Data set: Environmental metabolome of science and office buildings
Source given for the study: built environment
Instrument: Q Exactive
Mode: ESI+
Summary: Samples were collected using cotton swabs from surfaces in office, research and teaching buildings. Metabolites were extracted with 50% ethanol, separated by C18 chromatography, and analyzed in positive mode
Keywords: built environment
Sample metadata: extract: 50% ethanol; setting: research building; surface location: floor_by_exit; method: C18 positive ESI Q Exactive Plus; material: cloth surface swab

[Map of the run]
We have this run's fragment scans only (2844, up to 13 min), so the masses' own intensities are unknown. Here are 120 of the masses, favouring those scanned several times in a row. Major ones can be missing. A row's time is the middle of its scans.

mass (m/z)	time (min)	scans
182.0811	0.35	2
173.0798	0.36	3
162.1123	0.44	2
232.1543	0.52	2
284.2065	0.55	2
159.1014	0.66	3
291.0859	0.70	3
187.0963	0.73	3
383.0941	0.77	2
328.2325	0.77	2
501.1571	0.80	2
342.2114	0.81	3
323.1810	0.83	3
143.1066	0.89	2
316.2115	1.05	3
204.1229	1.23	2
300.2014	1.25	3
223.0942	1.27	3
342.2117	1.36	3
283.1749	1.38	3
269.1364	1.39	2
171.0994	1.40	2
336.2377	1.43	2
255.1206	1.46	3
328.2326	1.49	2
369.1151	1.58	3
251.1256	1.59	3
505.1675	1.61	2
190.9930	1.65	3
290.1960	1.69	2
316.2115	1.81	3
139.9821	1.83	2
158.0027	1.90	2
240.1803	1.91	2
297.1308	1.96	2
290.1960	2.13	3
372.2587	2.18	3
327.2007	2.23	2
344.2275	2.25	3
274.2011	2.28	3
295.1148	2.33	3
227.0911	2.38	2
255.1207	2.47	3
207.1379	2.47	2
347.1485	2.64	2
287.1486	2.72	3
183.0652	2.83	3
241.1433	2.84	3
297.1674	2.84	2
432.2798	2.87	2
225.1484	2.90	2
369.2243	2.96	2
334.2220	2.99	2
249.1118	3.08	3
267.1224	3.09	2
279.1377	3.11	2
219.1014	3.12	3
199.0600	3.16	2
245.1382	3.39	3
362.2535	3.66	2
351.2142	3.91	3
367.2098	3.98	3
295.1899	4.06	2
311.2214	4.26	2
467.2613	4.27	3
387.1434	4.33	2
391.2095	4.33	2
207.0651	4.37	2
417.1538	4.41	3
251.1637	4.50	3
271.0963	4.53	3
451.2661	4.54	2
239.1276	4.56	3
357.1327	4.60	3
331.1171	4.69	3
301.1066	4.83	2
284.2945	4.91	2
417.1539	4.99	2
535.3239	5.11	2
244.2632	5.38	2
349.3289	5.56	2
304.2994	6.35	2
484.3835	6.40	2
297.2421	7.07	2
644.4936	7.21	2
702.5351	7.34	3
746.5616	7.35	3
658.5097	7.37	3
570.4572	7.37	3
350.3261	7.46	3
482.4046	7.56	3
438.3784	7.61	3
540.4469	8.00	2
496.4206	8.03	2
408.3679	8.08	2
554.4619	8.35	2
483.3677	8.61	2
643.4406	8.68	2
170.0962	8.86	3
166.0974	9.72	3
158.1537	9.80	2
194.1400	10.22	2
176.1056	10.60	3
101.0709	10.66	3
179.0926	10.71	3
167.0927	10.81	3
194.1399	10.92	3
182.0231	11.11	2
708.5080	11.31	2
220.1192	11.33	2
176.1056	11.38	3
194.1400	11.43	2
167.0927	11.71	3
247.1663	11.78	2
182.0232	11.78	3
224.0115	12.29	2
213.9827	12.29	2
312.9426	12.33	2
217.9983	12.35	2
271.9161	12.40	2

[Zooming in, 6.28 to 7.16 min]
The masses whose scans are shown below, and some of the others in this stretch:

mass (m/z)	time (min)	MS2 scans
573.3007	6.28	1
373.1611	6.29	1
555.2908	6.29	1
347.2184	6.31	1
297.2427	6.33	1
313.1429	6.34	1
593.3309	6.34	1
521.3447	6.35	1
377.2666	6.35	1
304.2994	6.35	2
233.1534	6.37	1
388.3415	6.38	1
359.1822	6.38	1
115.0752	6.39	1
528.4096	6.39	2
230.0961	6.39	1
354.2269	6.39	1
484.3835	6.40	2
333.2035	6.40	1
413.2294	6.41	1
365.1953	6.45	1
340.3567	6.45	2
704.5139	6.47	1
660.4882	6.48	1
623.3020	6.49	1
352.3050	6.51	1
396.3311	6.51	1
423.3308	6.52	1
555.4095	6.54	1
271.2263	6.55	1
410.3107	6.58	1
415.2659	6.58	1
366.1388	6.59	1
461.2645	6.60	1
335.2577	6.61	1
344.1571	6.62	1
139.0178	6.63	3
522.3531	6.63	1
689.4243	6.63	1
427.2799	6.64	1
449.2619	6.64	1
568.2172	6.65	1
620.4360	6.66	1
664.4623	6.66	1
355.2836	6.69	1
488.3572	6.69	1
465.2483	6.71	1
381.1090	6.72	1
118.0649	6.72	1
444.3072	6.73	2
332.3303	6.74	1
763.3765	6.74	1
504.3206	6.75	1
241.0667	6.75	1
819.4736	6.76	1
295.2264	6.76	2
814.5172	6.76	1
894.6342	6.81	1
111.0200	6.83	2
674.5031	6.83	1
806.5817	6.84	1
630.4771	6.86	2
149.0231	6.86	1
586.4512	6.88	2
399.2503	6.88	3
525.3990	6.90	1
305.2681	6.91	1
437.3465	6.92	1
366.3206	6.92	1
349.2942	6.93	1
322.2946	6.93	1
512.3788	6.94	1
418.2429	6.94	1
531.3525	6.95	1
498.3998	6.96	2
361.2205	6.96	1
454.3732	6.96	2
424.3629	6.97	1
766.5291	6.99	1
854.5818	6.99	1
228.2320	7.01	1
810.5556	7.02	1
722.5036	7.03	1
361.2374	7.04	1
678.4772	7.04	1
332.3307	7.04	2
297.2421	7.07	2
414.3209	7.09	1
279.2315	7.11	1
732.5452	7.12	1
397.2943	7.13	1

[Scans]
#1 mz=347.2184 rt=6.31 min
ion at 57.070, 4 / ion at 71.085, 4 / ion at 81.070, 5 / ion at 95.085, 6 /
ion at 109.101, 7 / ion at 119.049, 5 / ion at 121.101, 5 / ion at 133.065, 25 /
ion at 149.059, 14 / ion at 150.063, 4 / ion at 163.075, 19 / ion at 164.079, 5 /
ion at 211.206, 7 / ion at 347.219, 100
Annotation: Ion C19H32NaO4+, likely [M+Na]+ of C19H32O4; structure open.
Peak formulas, by exact mass: 347.219 = C19H32NaO4+ (precursor) | 211.206 = C14H27O+ | 163.075 = C10H11O2+ | 149.059 = C9H9O2+ | 133.065 = C9H9O+ | 121.101 = C9H13+ | 119.049 = C8H7O+ | 109.101 = C8H13+ | 95.085 = C7H11+ | 81.070 = C6H9+ | 71.085 = C5H11+ | 57.070 = C4H9+

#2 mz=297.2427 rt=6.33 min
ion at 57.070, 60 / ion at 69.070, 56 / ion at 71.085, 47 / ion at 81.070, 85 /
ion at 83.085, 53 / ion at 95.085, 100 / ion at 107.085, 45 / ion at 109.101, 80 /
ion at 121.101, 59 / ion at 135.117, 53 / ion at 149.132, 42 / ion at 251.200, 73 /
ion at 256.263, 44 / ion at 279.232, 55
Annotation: A weak lead: FA 18:1;O2, C18H34O4, [M+H-H2O]+.
Peak formulas, by exact mass: 279.232 = C18H31O2+ | 251.200 = C16H27O2+ | 149.132 = C11H17+ | 135.117 = C10H15+ | 121.101 = C9H13+ | 109.101 = C8H13+ | 107.085 = C8H11+ | 95.085 = C7H11+ | 83.085 = C6H11+ | 81.070 = C6H9+ | 71.085 = C5H11+ | 69.070 = C5H9+ | 57.070 = C4H9+

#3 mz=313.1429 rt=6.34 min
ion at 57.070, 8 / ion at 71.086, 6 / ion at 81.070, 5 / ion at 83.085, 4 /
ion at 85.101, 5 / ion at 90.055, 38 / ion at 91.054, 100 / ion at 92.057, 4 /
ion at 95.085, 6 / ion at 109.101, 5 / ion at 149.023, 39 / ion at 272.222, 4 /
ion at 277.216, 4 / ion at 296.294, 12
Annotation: Likely Benzyl butyl phthalate, CCCCOC(=O)c1ccccc1C(=O)OCc1ccccc1 or a close isomer (C19H20O4, [M+H]+). Class: Benzene and substituted derivatives.
Peak formulas, by exact mass: 149.023 = C8H5O3+ | 109.101 = C8H13+ | 95.085 = C7H11+ | 91.054 = C7H7+ | 85.101 = C6H13+ | 81.070 = C6H9+ | 71.086 = C5H11+ | 57.070 = C4H9+
Chance of each structure for C19H20O4 [M+H]+: 0.17 Benzyl butyl phthalate, CCCCOC(=O)c1ccccc1C(=O)OCc1ccccc1 | 0.83 not listed

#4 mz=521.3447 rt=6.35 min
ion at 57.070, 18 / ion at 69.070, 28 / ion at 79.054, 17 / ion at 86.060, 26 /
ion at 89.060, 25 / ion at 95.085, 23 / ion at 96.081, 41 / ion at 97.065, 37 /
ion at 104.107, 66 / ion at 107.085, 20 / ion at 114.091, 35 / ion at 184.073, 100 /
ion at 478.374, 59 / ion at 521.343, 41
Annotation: Fragments with one fitting formula: 114.091 C6H12NO+, 107.085 C8H11+, 104.107 C5H14NO+, 97.065 C6H9O+, 96.081 C6H10N+, 95.085 C7H11+, 89.060 C4H9O2+, 86.060 C4H8NO+, 79.054 C6H7+, 69.070 C5H9+, 57.070 C4H9+. Possible markers: 104.107 (choline), 89.060 (polyethylene glycol unit). Formula: undetermined. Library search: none.

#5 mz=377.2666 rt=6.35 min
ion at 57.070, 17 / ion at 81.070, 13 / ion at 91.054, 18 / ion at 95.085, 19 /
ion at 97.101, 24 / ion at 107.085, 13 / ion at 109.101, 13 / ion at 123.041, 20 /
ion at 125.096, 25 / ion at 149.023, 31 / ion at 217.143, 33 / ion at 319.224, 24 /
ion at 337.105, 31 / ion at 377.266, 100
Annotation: Fragments with one fitting formula: 125.096 C8H13O+, 109.101 C8H13+, 107.085 C8H11+, 97.101 C7H13+, 95.085 C7H11+, 91.054 C7H7+, 81.070 C6H9+, 57.070 C4H9+. Possible markers: 91.054 (benzyl or tropylium). Formula: undetermined. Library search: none.

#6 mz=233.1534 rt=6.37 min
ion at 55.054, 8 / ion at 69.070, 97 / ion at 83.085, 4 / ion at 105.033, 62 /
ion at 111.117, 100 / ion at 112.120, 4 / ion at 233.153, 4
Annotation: Composition C15H21O2+; not identified further. Class: Benzene and substituted derivatives.
Peak formulas, by exact mass: 233.153 = C15H21O2+ (precursor) | 111.117 = C8H15+ | 105.033 = C7H5O+ | 83.085 = C6H11+ | 69.070 = C5H9+ | 55.054 = C4H7+

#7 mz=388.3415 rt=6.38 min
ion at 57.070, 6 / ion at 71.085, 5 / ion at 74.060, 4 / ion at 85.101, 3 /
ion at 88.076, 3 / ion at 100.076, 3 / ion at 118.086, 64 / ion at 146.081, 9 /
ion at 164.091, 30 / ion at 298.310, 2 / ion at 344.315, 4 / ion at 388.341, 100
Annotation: Composition C22H46NO4+; not identified further. Class: Carboxylic acids and derivatives.
Peak formulas, by exact mass: 388.341 = C22H46NO4+ (precursor) | 344.315 = C20H42NO3+ | 164.091 = C6H14NO4+ | 146.081 = C6H12NO3+ | 118.086 = C5H12NO2+ | 100.076 = C5H10NO+ | 88.076 = C4H10NO+ | 85.101 = C6H13+ | 74.060 = C3H8NO+ | 71.085 = C5H11+ | 57.070 = C4H9+

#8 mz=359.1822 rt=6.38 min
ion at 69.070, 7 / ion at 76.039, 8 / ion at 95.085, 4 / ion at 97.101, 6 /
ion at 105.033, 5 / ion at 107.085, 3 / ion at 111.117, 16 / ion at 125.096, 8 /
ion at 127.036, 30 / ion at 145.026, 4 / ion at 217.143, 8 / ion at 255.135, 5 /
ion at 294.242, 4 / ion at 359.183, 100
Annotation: Ion C19H28NaO5+, likely [M+Na]+ of C19H28O5; structure open. Class: Benzene and substituted derivatives.
Peak formulas, by exact mass: 359.183 = C19H28NaO5+ (precursor) | 255.135 = C15H20NaO2+ | 217.143 = C11H21O4+ | 145.026 = C7H6NaO2+ | 127.036 = C4H8NaO3+ | 125.096 = C8H13O+ | 111.117 = C8H15+ | 107.085 = C8H11+ | 105.033 = C7H5O+ | 97.101 = C7H13+ | 95.085 = C7H11+ | 69.070 = C5H9+
Chance of each structure for C19H28O5 [M+Na]+: 0.12 CC(C)C(OC(=O)c1ccccc1)C(C)(C)COC(=O)C(C)(C)O (in silico) | 0.88 not listed

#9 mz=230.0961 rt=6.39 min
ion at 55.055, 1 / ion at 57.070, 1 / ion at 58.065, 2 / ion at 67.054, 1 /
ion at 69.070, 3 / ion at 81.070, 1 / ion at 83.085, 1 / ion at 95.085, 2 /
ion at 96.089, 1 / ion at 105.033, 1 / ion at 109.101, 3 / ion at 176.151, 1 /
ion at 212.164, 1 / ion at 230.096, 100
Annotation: Fragments with one fitting formula: 109.101 C8H13+, 95.085 C7H11+, 83.085 C6H11+, 81.070 C6H9+, 69.070 C5H9+, 67.054 C5H7+, 58.065 C3H8N+, 57.070 C4H9+, 55.055 C4H7+. Formula: undetermined. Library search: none.

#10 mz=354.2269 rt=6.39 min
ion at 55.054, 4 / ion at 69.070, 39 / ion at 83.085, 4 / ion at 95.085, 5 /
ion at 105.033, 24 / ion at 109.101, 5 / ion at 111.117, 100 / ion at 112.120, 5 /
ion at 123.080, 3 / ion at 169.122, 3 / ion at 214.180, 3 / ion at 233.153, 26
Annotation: Elutes with scan 8, and the two masses fit one molecule, C19H28O5, as [M+Na]+ there and [M+NH4]+ here. The ion is then C19H32NO5+.
Peak formulas, by exact mass: 233.153 = C15H21O2+ | 111.117 = C8H15+ | 109.101 = C8H13+ | 105.033 = C7H5O+ | 95.085 = C7H11+ | 69.070 = C5H9+

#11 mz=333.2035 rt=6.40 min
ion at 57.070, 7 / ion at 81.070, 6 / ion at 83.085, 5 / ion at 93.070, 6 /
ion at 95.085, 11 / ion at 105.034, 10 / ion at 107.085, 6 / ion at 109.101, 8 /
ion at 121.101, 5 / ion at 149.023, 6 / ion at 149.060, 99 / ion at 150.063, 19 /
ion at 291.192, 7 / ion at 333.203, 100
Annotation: Composition C18H30NaO4+; not identified further. Another ion of the same compound would help confirm this.
Peak formulas, by exact mass: 333.203 = C18H30NaO4+ (precursor) | 149.060 = C9H9O2+ | 121.101 = C9H13+ | 109.101 = C8H13+ | 107.085 = C8H11+ | 105.034 = C7H5O+ | 95.085 = C7H11+ | 93.070 = C7H9+ | 83.085 = C6H11+ | 81.070 = C6H9+ | 57.070 = C4H9+

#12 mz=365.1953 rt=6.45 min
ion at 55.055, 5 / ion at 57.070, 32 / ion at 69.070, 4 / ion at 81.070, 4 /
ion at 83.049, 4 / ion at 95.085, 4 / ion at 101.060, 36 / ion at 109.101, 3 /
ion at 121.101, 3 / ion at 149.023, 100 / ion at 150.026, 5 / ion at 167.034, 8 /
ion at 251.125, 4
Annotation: Ion C20H29O6+, likely [M+H]+ of C20H28O6; structure open.
Peak formulas, by exact mass: 167.034 = C8H7O4+ | 149.023 = C8H5O3+ | 101.060 = C5H9O2+ | 95.085 = C7H11+ | 57.070 = C4H9+ | 55.055 = C4H7+

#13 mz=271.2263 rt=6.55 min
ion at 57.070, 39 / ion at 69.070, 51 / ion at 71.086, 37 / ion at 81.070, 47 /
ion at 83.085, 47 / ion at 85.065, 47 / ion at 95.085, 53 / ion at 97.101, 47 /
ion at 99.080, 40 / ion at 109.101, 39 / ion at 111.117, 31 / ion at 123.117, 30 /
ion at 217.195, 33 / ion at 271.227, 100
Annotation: Level 3: related to FA 16:1, with +O (+15.9949 Da). Formula C16H30O3, [M+H]+. Probably an extra oxygen (hydroxylated or oxidized form); the site is not known. The formula is firmer than the structure.
Peak formulas, by exact mass: 271.227 = C16H31O3+ (precursor) | 123.117 = C9H15+ | 111.117 = C8H15+ | 109.101 = C8H13+ | 99.080 = C6H11O+ | 97.101 = C7H13+ | 95.085 = C7H11+ | 85.065 = C5H9O+ | 83.085 = C6H11+ | 81.070 = C6H9+ | 71.086 = C5H11+ | 69.070 = C5H9+ | 57.070 = C4H9+

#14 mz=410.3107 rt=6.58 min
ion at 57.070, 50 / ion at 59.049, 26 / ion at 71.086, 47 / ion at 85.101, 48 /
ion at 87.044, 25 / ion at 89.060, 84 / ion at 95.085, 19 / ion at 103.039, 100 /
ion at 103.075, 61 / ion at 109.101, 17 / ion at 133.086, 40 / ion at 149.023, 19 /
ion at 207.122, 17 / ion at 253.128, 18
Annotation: Ion C20H44NO7+, likely [M+NH4]+ of C20H40O7; structure open.
Peak formulas, by exact mass: 253.128 = C10H21O7+ | 207.122 = C9H19O5+ | 133.086 = C6H13O3+ | 109.101 = C8H13+ | 103.075 = C5H11O2+ | 103.039 = C4H7O3+ | 95.085 = C7H11+ | 89.060 = C4H9O2+ | 87.044 = C4H7O2+ | 85.101 = C6H13+ | 71.086 = C5H11+ | 59.049 = C3H7O+ | 57.070 = C4H9+
Chance of each structure for C20H40O7 [M+NH4]+: 0.27 2-[2-[2-[2-(2-decoxyethoxy)ethoxy]ethoxy]ethoxy]acetic acid, CCCCCCCCCCOCCOCCOCCOCCOCC(=O)O | 0.73 not listed

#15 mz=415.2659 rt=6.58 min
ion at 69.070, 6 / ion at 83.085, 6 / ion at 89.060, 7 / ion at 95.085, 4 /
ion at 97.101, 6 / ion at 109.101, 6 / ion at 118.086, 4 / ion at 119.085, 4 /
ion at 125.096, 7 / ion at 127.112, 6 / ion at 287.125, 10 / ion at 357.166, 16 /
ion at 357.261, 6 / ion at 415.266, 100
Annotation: Elutes with scan 14, and the two masses fit one molecule, C20H40O7, as [M+NH4]+ there and [M+Na]+ here. That would make the ion C20H40NaO7+.
Peak formulas, by exact mass: 415.266 = C20H40NaO7+ (precursor) | 357.261 = C18H38NaO5+ | 127.112 = C8H15O+ | 125.096 = C8H13O+ | 119.085 = C9H11+ | 109.101 = C8H13+ | 97.101 = C7H13+ | 95.085 = C7H11+ | 89.060 = C4H9O2+ | 83.085 = C6H11+ | 69.070 = C5H9+

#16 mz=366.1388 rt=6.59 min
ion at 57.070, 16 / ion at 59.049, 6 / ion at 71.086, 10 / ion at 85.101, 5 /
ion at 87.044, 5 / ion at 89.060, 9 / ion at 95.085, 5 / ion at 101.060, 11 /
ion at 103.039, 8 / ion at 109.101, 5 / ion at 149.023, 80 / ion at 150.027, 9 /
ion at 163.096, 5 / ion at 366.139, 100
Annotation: Fragments with one fitting formula: 163.096 C7H15O4+, 109.101 C8H13+, 103.039 C4H7O3+, 101.060 C5H9O2+, 95.085 C7H11+, 89.060 C4H9O2+, 87.044 C4H7O2+, 85.101 C6H13+, 71.086 C5H11+, 59.049 C3H7O+, 57.070 C4H9+. Formula: undetermined. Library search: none.

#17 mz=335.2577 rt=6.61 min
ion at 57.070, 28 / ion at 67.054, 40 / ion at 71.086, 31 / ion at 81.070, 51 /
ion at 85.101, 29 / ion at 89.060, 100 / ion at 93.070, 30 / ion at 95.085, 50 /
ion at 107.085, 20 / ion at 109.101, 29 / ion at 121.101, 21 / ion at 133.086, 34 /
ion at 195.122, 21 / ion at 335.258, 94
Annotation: Composition C21H35O3+; not identified further.
Peak formulas, by exact mass: 335.258 = C21H35O3+ (precursor) | 121.101 = C9H13+ | 109.101 = C8H13+ | 107.085 = C8H11+ | 95.085 = C7H11+ | 93.070 = C7H9+ | 85.101 = C6H13+ | 81.070 = C6H9+ | 71.086 = C5H11+ | 67.054 = C5H7+ | 57.070 = C4H9+

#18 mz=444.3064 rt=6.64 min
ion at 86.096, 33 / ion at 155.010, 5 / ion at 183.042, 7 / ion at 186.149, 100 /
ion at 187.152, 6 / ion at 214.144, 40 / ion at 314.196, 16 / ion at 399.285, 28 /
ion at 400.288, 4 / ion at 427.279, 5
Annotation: Ion C22H42N3O6+, likely [M+NH4]+ of C22H38N2O6; structure open.
Peak formulas, by exact mass: 427.279 = C22H39N2O6+ | 399.285 = C21H39N2O5+ | 314.196 = C16H28NO5+ | 214.144 = C11H20NO3+ | 186.149 = C10H20NO2+ | 86.096 = C5H12N+
Chance of each structure for C22H38N2O6 [M+NH4]+: 0.34 Angolide, CCC(C)C1N=C(O)C(C(C)C)OC(=O)C(C(C)CC)N=C(O)C(C(C)C)OC1=O | 0.12 CC(C)C1OC(=O)C(C(C)C)N(C)C(=O)C(C(C)C)OC(=O)C(C(C)C)N(C)C1=O | 0.54 not listed

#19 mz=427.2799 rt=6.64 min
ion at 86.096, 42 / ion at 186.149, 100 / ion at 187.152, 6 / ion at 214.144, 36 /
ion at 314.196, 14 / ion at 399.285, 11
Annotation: Ion C22H39N2O6+, likely [M+H]+ of C22H38N2O6; structure open. Class: Peptidomimetics.
Peak formulas, by exact mass: 399.285 = C21H39N2O5+ | 314.196 = C16H28NO5+ | 214.144 = C11H20NO3+ | 186.149 = C10H20NO2+ | 86.096 = C5H12N+
Chance of each structure for C22H38N2O6 [M+H]+: 0.43 Angolide, CCC(C)C1N=C(O)C(C(C)C)OC(=O)C(C(C)CC)N=C(O)C(C(C)C)OC1=O | 0.16 CC(C)C1OC(=O)C(C(C)C)N(C)C(=O)C(C(C)C)OC(=O)C(C(C)C)N(C)C1=O | 0.41 not listed

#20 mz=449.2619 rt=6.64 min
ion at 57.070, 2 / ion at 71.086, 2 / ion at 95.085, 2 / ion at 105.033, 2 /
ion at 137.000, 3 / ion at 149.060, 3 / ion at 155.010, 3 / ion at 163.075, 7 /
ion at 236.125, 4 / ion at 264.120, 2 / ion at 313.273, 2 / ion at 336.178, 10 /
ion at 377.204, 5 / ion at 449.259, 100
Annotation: Elutes with scan 18, and together they fit one molecule, C22H38N2O6, as [M+NH4]+ there and [M+Na]+ here. Going by this scan only: Fragments with one fitting formula: 95.085 C7H11+, 71.086 C5H11+, 57.070 C4H9+. Candidate ion formulas, none certain: C22H38N2NaO6+ 0.16. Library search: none.

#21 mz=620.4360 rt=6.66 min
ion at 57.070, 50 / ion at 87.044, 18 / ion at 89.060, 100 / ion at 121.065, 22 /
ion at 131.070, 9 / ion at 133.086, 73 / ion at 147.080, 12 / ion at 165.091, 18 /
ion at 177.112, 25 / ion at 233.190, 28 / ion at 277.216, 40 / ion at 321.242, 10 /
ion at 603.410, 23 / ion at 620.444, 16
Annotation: Composition C32H62NO10+; not identified further.
Peak formulas, by exact mass: 603.410 = C32H59O10+ | 321.242 = C20H33O3+ | 277.216 = C18H29O2+ | 233.190 = C16H25O+ | 177.112 = C8H17O4+ | 165.091 = C10H13O2+ | 147.080 = C10H11O+ | 133.086 = C6H13O3+ | 131.070 = C6H11O3+ | 121.065 = C8H9O+ | 89.060 = C4H9O2+ | 87.044 = C4H7O2+ | 57.070 = C4H9+

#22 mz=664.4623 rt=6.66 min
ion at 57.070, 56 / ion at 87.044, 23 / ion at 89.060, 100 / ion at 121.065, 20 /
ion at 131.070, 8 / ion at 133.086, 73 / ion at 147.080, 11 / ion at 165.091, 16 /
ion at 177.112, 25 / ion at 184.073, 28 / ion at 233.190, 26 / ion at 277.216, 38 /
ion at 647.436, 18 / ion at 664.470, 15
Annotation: Composition C34H66NO11+; not identified further.
Peak formulas, by exact mass: 664.470 = C34H66NO11+ (precursor) | 647.436 = C34H63O11+ | 277.216 = C18H29O2+ | 233.190 = C16H25O+ | 177.112 = C8H17O4+ | 165.091 = C10H13O2+ | 147.080 = C10H11O+ | 133.086 = C6H13O3+ | 131.070 = C6H11O3+ | 121.065 = C8H9O+ | 89.060 = C4H9O2+ | 87.044 = C4H7O2+ | 57.070 = C4H9+

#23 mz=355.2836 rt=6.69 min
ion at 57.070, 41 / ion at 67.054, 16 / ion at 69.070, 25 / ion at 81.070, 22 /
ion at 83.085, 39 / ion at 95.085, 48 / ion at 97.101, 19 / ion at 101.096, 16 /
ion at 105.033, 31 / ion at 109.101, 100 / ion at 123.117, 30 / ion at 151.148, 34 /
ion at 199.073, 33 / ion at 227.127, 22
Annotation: Ion C21H39O4+, likely [M+H]+ of C21H38O4; structure open.
Peak formulas, by exact mass: 227.127 = C12H19O4+ | 151.148 = C11H19+ | 123.117 = C9H15+ | 109.101 = C8H13+ | 105.033 = C7H5O+ | 101.096 = C6H13O+ | 97.101 = C7H13+ | 95.085 = C7H11+ | 83.085 = C6H11+ | 81.070 = C6H9+ | 69.070 = C5H9+ | 67.054 = C5H7+ | 57.070 = C4H9+

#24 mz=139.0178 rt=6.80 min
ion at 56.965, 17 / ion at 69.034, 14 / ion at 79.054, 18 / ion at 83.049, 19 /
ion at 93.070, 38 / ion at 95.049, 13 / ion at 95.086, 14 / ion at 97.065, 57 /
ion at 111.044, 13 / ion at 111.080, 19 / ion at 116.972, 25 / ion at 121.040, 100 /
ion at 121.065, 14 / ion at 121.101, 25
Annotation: Formula: undetermined. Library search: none.

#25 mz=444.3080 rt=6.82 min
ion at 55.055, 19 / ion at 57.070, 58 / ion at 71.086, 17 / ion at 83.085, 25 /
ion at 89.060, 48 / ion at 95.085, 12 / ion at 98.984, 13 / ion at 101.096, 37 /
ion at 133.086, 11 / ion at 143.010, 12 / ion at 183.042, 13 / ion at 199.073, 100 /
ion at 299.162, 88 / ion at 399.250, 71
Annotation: Ion C20H47NO7P+, likely [M+NH4]+ of C20H43O7P; structure open.
Peak formulas, by exact mass: 399.250 = C18H40O7P+ | 299.162 = C12H28O6P+ | 199.073 = C6H16O5P+ | 183.042 = C5H12O5P+ | 143.010 = C2H8O5P+ | 133.086 = C6H13O3+ | 101.096 = C6H13O+ | 98.984 = H4O4P+ | 95.085 = C7H11+ | 89.060 = C4H9O2+ | 83.085 = C6H11+ | 71.086 = C5H11+ | 57.070 = C4H9+ | 55.055 = C4H7+

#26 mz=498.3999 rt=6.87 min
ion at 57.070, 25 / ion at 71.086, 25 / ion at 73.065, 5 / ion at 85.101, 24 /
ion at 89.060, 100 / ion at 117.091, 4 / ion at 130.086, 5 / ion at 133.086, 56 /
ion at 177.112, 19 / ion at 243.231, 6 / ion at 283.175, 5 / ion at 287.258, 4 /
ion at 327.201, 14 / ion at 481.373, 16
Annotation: Tentatively CCCCCCCCCCCOCCOCCOCCOCCOCCOCCOCCO or a related isomer (C25H52O8, [M+NH4]+). Class: Organooxygen compounds.
Peak formulas, by exact mass: 481.373 = C25H53O8+ | 327.201 = C14H31O8+ | 283.175 = C12H27O7+ | 243.231 = C15H31O2+ | 177.112 = C8H17O4+ | 133.086 = C6H13O3+ | 89.060 = C4H9O2+ | 85.101 = C6H13+ | 73.065 = C4H9O+ | 71.086 = C5H11+ | 57.070 = C4H9+

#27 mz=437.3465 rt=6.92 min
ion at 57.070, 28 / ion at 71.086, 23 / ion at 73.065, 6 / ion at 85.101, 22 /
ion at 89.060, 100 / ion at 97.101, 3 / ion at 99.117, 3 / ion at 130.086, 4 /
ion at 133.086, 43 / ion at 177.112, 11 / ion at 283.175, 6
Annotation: Tentatively CCCCCCCCCCCOCCOCCOCCOCCOCCOCCO or a related isomer (C23H48O7, [M+H]+). Class: Organooxygen compounds.
Peak formulas, by exact mass: 283.175 = C12H27O7+ | 177.112 = C8H17O4+ | 133.086 = C6H13O3+ | 89.060 = C4H9O2+ | 85.101 = C6H13+ | 73.065 = C4H9O+ | 71.086 = C5H11+ | 57.070 = C4H9+

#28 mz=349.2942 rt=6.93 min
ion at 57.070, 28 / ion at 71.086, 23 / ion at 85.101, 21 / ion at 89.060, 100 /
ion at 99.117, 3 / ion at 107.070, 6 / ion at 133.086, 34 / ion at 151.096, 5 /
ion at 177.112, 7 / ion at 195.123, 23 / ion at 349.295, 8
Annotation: Ion C19H41O5+, likely [M+H]+ of C19H40O5; structure open. Class: Organooxygen compounds.
Peak formulas, by exact mass: 349.295 = C19H41O5+ (precursor) | 195.123 = C8H19O5+ | 151.096 = C6H15O4+ | 107.070 = C4H11O3+ | 85.101 = C6H13+ | 71.086 = C5H11+ | 57.070 = C4H9+

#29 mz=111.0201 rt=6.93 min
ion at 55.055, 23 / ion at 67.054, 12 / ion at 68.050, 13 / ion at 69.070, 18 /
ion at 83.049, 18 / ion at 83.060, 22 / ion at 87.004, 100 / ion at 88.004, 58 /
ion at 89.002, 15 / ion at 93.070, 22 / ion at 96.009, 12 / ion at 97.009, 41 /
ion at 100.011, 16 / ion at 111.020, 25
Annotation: Formula: undetermined. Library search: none.

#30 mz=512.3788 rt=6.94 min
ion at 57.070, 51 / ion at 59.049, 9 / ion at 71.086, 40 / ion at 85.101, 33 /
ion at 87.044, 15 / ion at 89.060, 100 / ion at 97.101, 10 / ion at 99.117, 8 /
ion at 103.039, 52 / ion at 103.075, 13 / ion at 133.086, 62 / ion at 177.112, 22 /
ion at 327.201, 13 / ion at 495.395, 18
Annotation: Ion C25H54NO9+, likely [M+NH4]+ of C25H50O9; structure open. Class: Carboxylic acids and derivatives.
Peak formulas, by exact mass: 327.201 = C14H31O8+ | 177.112 = C8H17O4+ | 133.086 = C6H13O3+ | 103.075 = C5H11O2+ | 103.039 = C4H7O3+ | 99.117 = C7H15+ | 97.101 = C7H13+ | 89.060 = C4H9O2+ | 87.044 = C4H7O2+ | 85.101 = C6H13+ | 71.086 = C5H11+ | 59.049 = C3H7O+ | 57.070 = C4H9+
Chance of each structure for C25H50O9 [M+NH4]+: 0.46 CCCCCCCCCCCOCCOCCOCCOCCOCCOCCOCC(=O)O | 0.03 CCCCCCCCCCOCCOCCOCCOCCOCCOCCOCC(=O)OC | 0.51 not listed

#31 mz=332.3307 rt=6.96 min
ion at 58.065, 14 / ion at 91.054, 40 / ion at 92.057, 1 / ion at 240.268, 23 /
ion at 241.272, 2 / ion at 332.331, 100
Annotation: Likely Benzyl-dimethyl-tetradecylammonium, CCCCCCCCCCCCCC[N+](C)(C)Cc1ccccc1 or a close isomer (C23H42N, [M]+). Class: Benzene and substituted derivatives.
Peak formulas, by exact mass: 332.331 = C23H42N+ (precursor) | 240.268 = C16H34N+ | 91.054 = C7H7+ | 58.065 = C3H8N+

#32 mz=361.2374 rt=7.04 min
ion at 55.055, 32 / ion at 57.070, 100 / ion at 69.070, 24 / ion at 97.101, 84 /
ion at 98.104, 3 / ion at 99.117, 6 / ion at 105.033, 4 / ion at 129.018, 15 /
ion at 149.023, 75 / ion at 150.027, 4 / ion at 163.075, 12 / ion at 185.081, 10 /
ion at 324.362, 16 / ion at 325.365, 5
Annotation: Ion C22H33O4+, likely [M+H]+ of C22H32O4; structure open.
Peak formulas, by exact mass: 185.081 = C9H13O4+ | 163.075 = C10H11O2+ | 149.023 = C8H5O3+ | 129.018 = C5H5O4+ | 99.117 = C7H15+ | 97.101 = C7H13+ | 69.070 = C5H9+ | 57.070 = C4H9+ | 55.055 = C4H7+

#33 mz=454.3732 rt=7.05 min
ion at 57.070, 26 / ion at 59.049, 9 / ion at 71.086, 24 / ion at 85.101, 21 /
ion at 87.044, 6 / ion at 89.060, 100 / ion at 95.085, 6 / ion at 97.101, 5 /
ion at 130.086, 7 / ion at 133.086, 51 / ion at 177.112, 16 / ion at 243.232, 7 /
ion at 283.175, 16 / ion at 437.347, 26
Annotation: Appears at about the same time as scan 27, and the two masses fit one molecule, C23H48O7, as [M+H]+ there and [M+NH4]+ here. Tentatively CCCCCCCCCCCOCCOCCOCCOCCOCCOCCO or a related isomer (C23H48O7, [M+NH4]+). Class: Organooxygen compounds.
Peak formulas, by exact mass: 437.347 = C23H49O7+ | 283.175 = C12H27O7+ | 243.232 = C15H31O2+ | 177.112 = C8H17O4+ | 133.086 = C6H13O3+ | 97.101 = C7H13+ | 95.085 = C7H11+ | 89.060 = C4H9O2+ | 87.044 = C4H7O2+ | 85.101 = C6H13+ | 71.086 = C5H11+ | 59.049 = C3H7O+ | 57.070 = C4H9+

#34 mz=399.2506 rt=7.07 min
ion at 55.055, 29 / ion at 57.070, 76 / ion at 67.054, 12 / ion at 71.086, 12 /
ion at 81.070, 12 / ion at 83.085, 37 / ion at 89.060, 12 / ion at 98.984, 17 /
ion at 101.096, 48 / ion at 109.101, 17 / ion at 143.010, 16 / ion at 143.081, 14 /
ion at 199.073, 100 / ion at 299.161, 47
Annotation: [M+H]+ of C18H39O7P, probably Tri(butoxyethyl)phosphate, CCCCOCCOP(=O)(OCCOCCCC)OCCOCCCC. Class: Organic phosphoric acids and derivatives.
Peak formulas, by exact mass: 299.161 = C12H28O6P+ (*OP(=O)(OCCOCCCC)OCCOCCCC) | 199.073 = C6H16O5P+ | 143.010 = C2H8O5P+ | 109.101 = C8H13+ | 101.096 = C6H13O+ (*CCOCCCC) | 98.984 = H4O4P+ | 89.060 = C4H9O2+ | 83.085 = C6H11+ | 81.070 = C6H9+ | 71.086 = C5H11+ | 67.054 = C5H7+ | 57.070 = C4H9+ (*CCCC) | 55.055 = C4H7+
Chance of each structure for C18H39O7P [M+H]+: 0.76 Tri(butoxyethyl)phosphate, CCCCOCCOP(=O)(OCCOCCCC)OCCOCCCC | 0.24 not listed

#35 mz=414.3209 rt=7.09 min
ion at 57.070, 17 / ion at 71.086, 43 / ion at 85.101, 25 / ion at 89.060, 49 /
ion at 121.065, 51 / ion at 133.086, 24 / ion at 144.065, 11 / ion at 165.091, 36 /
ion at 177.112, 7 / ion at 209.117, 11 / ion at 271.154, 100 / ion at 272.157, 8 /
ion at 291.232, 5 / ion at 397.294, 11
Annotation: Tentatively nonoxynol 4, CCCCCCCCCc1ccc(OCCOCCOCCOCCO)cc1 or a related isomer (C23H40O5, [M+NH4]+).
Peak formulas, by exact mass: 397.294 = C23H41O5+ | 271.154 = C14H23O5+ | 209.117 = C12H17O3+ | 165.091 = C10H13O2+ | 121.065 = C8H9O+ | 85.101 = C6H13+ | 71.086 = C5H11+ | 57.070 = C4H9+

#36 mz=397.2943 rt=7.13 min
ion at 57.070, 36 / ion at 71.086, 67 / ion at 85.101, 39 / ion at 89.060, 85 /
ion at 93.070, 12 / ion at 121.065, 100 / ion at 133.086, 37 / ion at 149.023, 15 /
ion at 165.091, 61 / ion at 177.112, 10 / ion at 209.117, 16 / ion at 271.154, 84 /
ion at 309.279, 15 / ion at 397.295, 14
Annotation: Elutes with scan 35, and together they fit one molecule, C23H40O5, as [M+NH4]+ there and [M+H]+ here. That would make the ion C23H41O5+.
Peak formulas, by exact mass: 397.295 = C23H41O5+ (precursor) | 309.279 = C20H37O2+ | 271.154 = C14H23O5+ | 209.117 = C12H17O3+ | 165.091 = C10H13O2+ | 149.023 = C8H5O3+ | 121.065 = C8H9O+ | 93.070 = C7H9+ | 85.101 = C6H13+ | 71.086 = C5H11+ | 57.070 = C4H9+
Chance of each structure for C23H40O5 [M+H]+: 0.29 nonoxynol 4, CCCCCCCCCc1ccc(OCCOCCOCCOCCO)cc1 | 0.12 CCCCCCC(C)(C)c1ccc(OCCOCCOCCOCCO)cc1 | 0.59 not listed

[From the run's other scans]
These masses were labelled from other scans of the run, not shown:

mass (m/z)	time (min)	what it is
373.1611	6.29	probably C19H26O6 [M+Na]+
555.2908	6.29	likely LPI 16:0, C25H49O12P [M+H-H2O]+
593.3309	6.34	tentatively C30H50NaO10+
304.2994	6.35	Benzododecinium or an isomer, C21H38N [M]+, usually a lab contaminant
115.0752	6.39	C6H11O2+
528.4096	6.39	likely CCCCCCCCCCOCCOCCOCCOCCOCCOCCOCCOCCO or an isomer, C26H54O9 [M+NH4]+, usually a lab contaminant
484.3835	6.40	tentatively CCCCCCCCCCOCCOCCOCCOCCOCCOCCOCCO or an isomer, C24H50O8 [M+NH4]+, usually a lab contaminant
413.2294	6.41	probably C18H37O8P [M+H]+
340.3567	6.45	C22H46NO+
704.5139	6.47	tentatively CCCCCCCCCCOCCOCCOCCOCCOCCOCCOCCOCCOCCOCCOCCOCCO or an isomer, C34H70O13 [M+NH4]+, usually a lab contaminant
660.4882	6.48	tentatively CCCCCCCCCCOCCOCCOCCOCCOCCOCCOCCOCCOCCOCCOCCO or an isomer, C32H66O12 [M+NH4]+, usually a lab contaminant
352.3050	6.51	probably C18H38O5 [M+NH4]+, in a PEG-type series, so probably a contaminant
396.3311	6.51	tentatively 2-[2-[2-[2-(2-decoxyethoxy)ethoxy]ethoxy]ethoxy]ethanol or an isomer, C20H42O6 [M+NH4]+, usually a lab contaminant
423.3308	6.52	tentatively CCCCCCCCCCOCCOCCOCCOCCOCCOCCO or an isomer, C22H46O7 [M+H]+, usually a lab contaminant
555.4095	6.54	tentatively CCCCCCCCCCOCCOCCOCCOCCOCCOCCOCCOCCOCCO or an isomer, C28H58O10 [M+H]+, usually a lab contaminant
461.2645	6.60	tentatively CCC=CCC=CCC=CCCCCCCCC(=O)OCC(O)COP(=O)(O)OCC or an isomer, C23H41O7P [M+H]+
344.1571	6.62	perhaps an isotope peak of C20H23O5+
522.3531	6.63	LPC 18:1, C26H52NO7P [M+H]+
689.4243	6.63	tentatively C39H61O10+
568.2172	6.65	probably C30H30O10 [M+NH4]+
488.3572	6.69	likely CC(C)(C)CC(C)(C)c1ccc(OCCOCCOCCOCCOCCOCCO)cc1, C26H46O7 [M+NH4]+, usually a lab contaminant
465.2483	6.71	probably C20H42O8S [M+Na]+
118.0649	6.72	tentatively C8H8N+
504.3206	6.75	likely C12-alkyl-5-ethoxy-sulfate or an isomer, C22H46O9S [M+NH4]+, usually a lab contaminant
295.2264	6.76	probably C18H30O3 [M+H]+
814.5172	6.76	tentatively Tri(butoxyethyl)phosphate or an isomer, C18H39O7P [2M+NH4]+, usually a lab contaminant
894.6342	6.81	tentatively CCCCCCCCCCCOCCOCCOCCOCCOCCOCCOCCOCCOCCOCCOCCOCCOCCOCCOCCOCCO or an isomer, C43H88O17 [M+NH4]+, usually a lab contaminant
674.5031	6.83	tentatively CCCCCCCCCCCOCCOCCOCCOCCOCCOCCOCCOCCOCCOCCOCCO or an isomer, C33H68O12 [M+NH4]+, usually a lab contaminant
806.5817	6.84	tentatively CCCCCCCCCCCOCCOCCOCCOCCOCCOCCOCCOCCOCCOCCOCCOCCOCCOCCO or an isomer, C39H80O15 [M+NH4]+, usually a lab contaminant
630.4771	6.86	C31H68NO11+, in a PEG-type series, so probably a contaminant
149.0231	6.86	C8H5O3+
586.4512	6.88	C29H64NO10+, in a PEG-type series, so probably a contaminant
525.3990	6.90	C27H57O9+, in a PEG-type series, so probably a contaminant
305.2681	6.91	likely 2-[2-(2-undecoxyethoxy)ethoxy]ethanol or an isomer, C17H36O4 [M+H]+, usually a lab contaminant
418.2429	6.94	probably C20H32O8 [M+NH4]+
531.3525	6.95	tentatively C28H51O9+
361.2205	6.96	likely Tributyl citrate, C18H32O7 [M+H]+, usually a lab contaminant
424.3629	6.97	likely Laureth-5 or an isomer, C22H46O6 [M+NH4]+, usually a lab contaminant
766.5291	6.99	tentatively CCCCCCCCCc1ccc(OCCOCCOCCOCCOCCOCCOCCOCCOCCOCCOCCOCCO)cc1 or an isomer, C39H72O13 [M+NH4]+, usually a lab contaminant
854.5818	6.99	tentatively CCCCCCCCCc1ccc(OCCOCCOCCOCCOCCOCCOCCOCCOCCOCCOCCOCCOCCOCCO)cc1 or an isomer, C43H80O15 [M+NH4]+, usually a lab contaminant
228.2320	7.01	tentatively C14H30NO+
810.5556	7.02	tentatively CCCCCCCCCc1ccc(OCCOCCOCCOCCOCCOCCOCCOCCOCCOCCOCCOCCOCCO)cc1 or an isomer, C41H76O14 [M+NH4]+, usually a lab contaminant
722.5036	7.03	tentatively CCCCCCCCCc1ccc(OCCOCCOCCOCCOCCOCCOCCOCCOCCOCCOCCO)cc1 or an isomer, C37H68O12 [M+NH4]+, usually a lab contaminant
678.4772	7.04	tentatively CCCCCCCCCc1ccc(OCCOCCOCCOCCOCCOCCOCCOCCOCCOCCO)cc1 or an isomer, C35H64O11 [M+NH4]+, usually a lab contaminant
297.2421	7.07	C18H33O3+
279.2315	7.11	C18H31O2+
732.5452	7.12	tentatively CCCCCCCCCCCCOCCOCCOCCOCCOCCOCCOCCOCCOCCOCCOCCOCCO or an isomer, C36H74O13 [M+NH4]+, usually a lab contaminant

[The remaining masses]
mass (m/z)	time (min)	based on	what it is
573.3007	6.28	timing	probably [M+H]+ of the molecule that gives 555.2908 (likely LPI 16:0)
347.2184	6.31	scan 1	probably C19H32O4 [M+Na]+
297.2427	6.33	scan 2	tentatively FA 18:1;O2, C18H34O4 [M+H-H2O]+
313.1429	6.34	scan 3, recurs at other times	likely Benzyl butyl phthalate or an isomer, C19H20O4 [M+H]+, usually a lab contaminant (perhaps background, or a peak's tail)
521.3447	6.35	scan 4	unassigned
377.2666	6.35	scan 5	unassigned
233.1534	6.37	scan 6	C15H21O2+
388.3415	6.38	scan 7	C22H46NO4+
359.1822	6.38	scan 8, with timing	probably [M+Na]+ of the molecule that gives 354.2269 (C19H28O5)
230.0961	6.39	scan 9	unassigned
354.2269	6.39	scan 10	probably C19H28O5 [M+NH4]+
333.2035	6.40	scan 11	probably C18H30NaO4+
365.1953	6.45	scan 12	probably C20H28O6 [M+H]+
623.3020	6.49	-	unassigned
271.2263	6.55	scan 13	probably C16H30O3 [M+H]+
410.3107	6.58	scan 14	probably C20H40O7 [M+NH4]+
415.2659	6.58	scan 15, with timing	probably [M+Na]+ of the molecule that gives 410.3107 (C20H40O7)
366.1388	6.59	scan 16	unassigned
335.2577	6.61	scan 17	C21H35O3+
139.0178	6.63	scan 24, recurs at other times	unassigned (perhaps background, or a peak's tail)
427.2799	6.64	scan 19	probably C22H38N2O6 [M+H]+
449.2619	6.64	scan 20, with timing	probably [M+Na]+ of the molecule that gives 427.2799 (C22H38N2O6)
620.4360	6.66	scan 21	C32H62NO10+, in a PEG-type series, so probably a contaminant
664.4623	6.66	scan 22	C34H66NO11+, in a PEG-type series, so probably a contaminant
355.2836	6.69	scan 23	probably C21H38O4 [M+H]+
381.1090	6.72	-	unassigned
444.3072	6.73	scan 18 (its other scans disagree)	probably C22H38N2O6 [M+NH4]+
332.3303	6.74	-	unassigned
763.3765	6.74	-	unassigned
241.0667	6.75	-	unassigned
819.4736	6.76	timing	probably [2M+Na]+ of the molecule that gives 814.5172 (tentatively Tri(butoxyethyl)phosphate or an isomer), usually a lab contaminant
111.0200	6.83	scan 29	unassigned
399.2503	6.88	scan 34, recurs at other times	likely Tri(butoxyethyl)phosphate, C18H39O7P [M+H]+, usually a lab contaminant (perhaps background, or a peak's tail)
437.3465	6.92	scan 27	tentatively CCCCCCCCCCCOCCOCCOCCOCCOCCOCCO or an isomer, C23H48O7 [M+H]+, usually a lab contaminant
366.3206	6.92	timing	probably [M+NH4]+ of the molecule that gives 349.2942 (C19H40O5), in a PEG-type series, so probably a contaminant
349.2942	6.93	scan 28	probably C19H40O5 [M+H]+, in a PEG-type series, so probably a contaminant
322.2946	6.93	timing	probably [M+NH4]+ of the molecule that gives 305.2681 (likely 2-[2-(2-undecoxyethoxy)ethoxy]ethanol or an isomer), usually a lab contaminant
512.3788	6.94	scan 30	probably C25H50O9 [M+NH4]+
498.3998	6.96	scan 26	tentatively CCCCCCCCCCCOCCOCCOCCOCCOCCOCCOCCO or an isomer, C25H52O8 [M+NH4]+, usually a lab contaminant
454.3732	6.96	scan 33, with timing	probably [M+NH4]+ of the molecule that gives 437.3465 (tentatively CCCCCCCCCCCOCCOCCOCCOCCOCCOCCO or an isomer), usually a lab contaminant
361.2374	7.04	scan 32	probably C22H32O4 [M+H]+
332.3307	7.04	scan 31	likely Benzyl-dimethyl-tetradecylammonium or an isomer, C23H42N [M]+, usually a lab contaminant
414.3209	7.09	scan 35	tentatively nonoxynol 4 or an isomer, C23H40O5 [M+NH4]+, usually a lab contaminant
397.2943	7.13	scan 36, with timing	probably [M+H]+ of the molecule that gives 414.3209 (tentatively nonoxynol 4 or an isomer), usually a lab contaminant

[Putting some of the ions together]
- At 6.29 min, 2 masses probably come from one molecule, likely LPI 16:0 (C25H49O12P): 555.2908 [M+H-H2O]+ and 573.3007 [M+H]+.
- At 6.39 min, 2 masses probably come from one molecule, C19H28O5: 354.2269 [M+NH4]+ and 359.1822 [M+Na]+.
- At 6.58 min, 2 masses probably come from one molecule, C20H40O7: 410.3107 [M+NH4]+ and 415.2659 [M+Na]+.
- At 6.64 min, 2 masses probably come from one molecule, C22H38N2O6: 427.2799 [M+H]+ and 449.2619 [M+Na]+.
- At 6.76 min, 2 masses probably come from one molecule, tentatively Tri(butoxyethyl)phosphate or an isomer (C18H39O7P), usually a lab contaminant: 814.5172 [2M+NH4]+ and 819.4736 [2M+Na]+.
- At 6.91 min, 2 masses probably come from one molecule, likely 2-[2-(2-undecoxyethoxy)ethoxy]ethanol or an isomer (C17H36O4), usually a lab contaminant: 305.2681 [M+H]+ and 322.2946 [M+NH4]+.
- At 6.92 min, 2 masses probably come from one molecule, tentatively CCCCCCCCCCCOCCOCCOCCOCCOCCOCCO or an isomer (C23H48O7), usually a lab contaminant: 437.3465 [M+H]+ and 454.3732 [M+NH4]+.
- At 6.93 min, 2 masses probably come from one molecule, C19H40O5, in a PEG-type series, so probably a contaminant: 349.2942 [M+H]+ and 366.3206 [M+NH4]+.
- At 7.09 min, 2 masses probably come from one molecule, tentatively nonoxynol 4 or an isomer (C23H40O5), usually a lab contaminant: 414.3209 [M+NH4]+ and 397.2943 [M+H]+.